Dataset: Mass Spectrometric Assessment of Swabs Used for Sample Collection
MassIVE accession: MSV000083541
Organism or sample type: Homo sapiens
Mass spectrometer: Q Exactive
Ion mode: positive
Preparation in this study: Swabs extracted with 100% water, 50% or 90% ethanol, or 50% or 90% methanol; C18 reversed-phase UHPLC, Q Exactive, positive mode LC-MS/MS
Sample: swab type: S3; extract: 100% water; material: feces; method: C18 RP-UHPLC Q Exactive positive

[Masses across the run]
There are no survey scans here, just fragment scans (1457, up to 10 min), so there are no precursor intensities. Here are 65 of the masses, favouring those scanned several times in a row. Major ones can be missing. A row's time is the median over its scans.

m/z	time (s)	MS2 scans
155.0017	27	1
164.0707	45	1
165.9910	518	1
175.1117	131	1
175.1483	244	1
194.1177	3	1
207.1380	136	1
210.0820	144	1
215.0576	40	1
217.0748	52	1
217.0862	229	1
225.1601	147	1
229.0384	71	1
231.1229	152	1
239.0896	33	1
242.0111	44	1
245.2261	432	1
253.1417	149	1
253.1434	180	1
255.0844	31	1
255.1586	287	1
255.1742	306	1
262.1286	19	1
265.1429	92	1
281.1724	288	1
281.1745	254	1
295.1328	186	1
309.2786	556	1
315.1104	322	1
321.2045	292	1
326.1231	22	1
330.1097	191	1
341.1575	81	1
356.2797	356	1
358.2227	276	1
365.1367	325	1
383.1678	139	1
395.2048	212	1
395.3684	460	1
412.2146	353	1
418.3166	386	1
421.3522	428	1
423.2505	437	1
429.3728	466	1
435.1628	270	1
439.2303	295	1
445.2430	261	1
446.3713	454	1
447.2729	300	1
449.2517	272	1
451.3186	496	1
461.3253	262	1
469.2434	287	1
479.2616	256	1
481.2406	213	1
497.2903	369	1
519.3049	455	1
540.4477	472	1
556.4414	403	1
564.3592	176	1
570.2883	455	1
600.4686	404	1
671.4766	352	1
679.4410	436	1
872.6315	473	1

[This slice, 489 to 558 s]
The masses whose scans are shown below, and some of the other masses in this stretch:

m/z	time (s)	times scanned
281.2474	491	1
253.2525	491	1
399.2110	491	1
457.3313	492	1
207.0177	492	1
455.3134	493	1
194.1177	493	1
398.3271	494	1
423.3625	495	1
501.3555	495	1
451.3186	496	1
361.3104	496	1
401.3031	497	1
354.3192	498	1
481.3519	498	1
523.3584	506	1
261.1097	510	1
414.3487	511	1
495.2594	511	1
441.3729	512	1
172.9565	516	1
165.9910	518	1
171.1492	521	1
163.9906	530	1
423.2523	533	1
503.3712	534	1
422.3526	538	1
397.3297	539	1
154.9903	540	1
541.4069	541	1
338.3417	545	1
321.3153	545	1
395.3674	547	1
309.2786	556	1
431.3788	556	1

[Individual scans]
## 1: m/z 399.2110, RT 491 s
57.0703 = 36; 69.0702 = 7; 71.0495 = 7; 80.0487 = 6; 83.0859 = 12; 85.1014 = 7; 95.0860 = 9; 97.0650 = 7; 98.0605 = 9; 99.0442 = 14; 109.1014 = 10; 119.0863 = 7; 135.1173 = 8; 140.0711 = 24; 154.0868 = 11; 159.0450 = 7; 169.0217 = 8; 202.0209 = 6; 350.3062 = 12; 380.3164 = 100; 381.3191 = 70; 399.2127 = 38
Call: Low-mass fragments fit 154.0868 C8H12NO2+, 140.0711 C7H10NO2+, 135.1173 C10H15+, 119.0863 C9H11+, 109.1014 C8H13+, 99.0442 C5H7O2+, 98.0605 C5H8NO+, 97.0650 C6H9O+, 95.0860 C7H11+, 85.1014 C6H13+, 83.0859 C6H11+, 71.0495 C4H7O+, 69.0702 C5H9+, 57.0703 C4H9+.

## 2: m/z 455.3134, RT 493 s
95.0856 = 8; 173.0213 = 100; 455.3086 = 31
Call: Formula candidates: C27H44NaO4+ 0.14. Low-mass fragments fit 95.0856 C7H11+.

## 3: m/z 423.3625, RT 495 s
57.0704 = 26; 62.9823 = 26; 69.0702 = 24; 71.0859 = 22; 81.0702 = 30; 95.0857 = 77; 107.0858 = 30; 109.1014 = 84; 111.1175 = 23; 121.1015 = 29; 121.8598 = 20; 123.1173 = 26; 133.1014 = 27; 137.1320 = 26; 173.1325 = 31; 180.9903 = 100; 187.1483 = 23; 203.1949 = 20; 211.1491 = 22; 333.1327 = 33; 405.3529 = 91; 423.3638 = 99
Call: Best ion formula, uncertain: C30H47O+.
Fragment ions:
57.0704 C4H9+
69.0702 C5H9+
71.0859 C5H11+
81.0702 C6H9+
95.0857 C7H11+
107.0858 C8H11+
109.1014 C8H13+
111.1175 C8H15+
121.1015 C9H13+
123.1173 C9H15+
133.1014 C10H13+
137.1320 C10H17+
173.1325 C13H17+
187.1483 C14H19+
211.1491 C16H19+
405.3529 C30H45+ (H2O lost)
423.3638 C30H47O+ precursor

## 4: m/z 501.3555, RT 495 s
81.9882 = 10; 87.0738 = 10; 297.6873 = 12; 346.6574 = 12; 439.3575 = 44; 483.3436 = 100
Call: Best ion formula, uncertain: C29H50NaO5+. Another ion of the same compound would help confirm this.
Fragment ions:
483.3436 C29H48NaO4+ (H2O lost)

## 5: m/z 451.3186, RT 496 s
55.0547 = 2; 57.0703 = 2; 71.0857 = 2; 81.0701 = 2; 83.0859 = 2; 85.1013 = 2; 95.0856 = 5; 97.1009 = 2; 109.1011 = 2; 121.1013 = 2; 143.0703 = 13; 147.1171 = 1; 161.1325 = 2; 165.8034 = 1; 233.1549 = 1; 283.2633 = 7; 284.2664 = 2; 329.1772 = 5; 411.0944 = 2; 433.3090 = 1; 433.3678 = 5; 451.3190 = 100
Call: Formula candidates: C23H48O6P+ 0.81. Top candidate: [M+H]+ of C23H47O6P. Assuming C23H48O6P+: assigned ions: 433.3090 C23H46O5P+, 283.2633 C18H35O2+, 161.1325 C12H17+, 147.1171 C11H15+, 143.0703 C7H11O3+, 121.1013 C9H13+, 109.1011 C8H13+, 97.1009 C7H13+, 95.0856 C7H11+, 85.1013 C6H13+, 83.0859 C6H11+, 81.0701 C6H9+, 71.0857 C5H11+, 57.0703 C4H9+, 55.0547 C4H7+. Precursor loses H2O to 433.3090.

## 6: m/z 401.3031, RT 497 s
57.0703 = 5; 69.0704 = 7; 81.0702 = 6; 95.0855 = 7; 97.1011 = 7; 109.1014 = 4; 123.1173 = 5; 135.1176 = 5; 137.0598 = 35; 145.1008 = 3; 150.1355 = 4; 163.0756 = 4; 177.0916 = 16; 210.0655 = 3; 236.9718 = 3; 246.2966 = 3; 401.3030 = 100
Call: Formula candidates: C24H42NaO3+ 0.13. Low-mass fragments fit 145.1008 C11H13+, 135.1176 C10H15+, 123.1173 C9H15+, 109.1014 C8H13+, 97.1011 C7H13+, 95.0855 C7H11+, 81.0702 C6H9+, 69.0704 C5H9+, 57.0703 C4H9+.

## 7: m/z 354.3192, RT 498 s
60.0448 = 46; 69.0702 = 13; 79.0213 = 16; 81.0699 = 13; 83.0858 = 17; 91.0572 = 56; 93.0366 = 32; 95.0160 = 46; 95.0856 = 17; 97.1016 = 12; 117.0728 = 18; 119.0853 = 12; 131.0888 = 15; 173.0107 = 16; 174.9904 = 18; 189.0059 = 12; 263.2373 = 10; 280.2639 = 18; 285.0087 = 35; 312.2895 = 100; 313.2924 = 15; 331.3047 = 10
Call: Low-mass fragments fit 119.0853 C9H11+, 97.1016 C7H13+, 95.0856 C7H11+, 83.0858 C6H11+, 81.0699 C6H9+, 69.0702 C5H9+, 60.0448 C2H6NO+.

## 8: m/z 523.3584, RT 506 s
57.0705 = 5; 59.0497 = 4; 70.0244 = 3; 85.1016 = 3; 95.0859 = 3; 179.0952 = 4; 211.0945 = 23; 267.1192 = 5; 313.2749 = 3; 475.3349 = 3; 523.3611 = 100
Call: Best ion formula, uncertain: C28H52NaO7+.
Fragment ions:
57.0705 C4H9+
59.0497 C3H7O+
85.1016 C6H13+
95.0859 C7H11+
211.0945 C9H16NaO4+
313.2749 C19H37O3+
523.3611 C28H52NaO7+ precursor

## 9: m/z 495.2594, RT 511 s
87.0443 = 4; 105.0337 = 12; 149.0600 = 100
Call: Formula candidates: C26H39O9+ 0.61. Assuming C26H39O9+: peaks explained: 149.0600 C9H9O2+, 105.0337 C7H5O+, 87.0443 C4H7O2+.

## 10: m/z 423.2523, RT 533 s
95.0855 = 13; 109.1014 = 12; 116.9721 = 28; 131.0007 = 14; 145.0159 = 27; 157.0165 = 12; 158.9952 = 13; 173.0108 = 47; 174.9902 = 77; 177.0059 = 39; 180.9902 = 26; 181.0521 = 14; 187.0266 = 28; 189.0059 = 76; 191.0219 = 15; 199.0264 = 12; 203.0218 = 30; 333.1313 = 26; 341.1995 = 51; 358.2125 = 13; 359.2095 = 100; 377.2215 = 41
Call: Low-mass fragments fit 109.1014 C8H13+, 95.0855 C7H11+.

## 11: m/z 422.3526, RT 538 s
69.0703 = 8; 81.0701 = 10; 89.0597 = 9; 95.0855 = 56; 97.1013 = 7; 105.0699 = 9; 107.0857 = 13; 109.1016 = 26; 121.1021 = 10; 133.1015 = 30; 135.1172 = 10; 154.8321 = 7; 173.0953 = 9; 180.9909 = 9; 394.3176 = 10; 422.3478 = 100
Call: Formula candidates: C28H44N3+ 0.63. Top candidate: [M+H]+ of C28H43N3. Assuming C28H44N3+: fragment formulas: 135.1172 C10H15+, 133.1015 C10H13+, 121.1021 C9H13+, 109.1016 C8H13+, 107.0857 C8H11+, 105.0699 C8H9+, 97.1013 C7H13+, 95.0855 C7H11+, 81.0701 C6H9+, 69.0703 C5H9+.

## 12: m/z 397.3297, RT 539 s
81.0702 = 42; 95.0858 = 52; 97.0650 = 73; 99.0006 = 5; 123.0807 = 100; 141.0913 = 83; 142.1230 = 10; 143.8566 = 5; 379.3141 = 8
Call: Formula candidates: C24H45O4+ 0.35. Low-mass fragments fit 142.1230 C8H16NO+, 141.0913 C8H13O2+, 123.0807 C8H11O+, 97.0650 C6H9O+, 95.0858 C7H11+, 81.0702 C6H9+.

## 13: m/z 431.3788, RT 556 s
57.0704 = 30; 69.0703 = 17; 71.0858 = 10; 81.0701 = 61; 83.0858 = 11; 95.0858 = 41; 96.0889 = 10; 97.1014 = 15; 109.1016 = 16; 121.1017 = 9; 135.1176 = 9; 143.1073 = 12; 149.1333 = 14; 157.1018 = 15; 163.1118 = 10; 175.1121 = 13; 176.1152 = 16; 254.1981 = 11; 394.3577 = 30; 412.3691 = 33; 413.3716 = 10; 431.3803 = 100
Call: Low-mass fragments fit 163.1118 C11H15O+, 157.1018 C12H13+, 149.1333 C11H17+, 143.1073 C8H15O2+, 135.1176 C10H15+, 121.1017 C9H13+, 109.1016 C8H13+, 97.1014 C7H13+, 95.0858 C7H11+, 83.0858 C6H11+, 81.0701 C6H9+, 71.0858 C5H11+, 69.0703 C5H9+, 57.0704 C4H9+.

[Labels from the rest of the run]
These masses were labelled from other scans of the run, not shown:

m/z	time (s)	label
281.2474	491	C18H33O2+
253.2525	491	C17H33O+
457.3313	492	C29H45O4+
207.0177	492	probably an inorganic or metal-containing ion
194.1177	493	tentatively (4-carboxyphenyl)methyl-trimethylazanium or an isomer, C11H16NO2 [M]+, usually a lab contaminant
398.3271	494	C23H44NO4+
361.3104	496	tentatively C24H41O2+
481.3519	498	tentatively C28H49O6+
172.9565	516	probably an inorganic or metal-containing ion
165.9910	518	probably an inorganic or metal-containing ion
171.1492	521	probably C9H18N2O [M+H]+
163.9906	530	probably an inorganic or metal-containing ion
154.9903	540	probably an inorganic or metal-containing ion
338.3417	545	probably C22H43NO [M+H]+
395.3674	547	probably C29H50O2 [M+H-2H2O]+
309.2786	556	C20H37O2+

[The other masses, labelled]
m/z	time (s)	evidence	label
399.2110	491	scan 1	unassigned
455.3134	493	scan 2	unassigned
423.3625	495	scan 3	tentatively C30H47O+
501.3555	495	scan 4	tentatively C29H50NaO5+
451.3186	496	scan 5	unassigned
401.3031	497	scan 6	unassigned
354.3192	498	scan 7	unassigned
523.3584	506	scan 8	tentatively C28H52NaO7+
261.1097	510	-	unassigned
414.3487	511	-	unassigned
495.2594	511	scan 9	unassigned
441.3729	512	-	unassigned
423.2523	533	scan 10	unassigned
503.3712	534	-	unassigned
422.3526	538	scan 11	unassigned
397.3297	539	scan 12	unassigned
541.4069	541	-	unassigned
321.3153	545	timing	probably [M+H-NH3]+ of the molecule that gives 338.3417 (C22H43NO)
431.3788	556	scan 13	unassigned

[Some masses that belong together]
- At 545 s, 2 masses probably come from one molecule, C22H43NO: 338.3417 [M+H]+ and 321.3153 [M+H-NH3]+.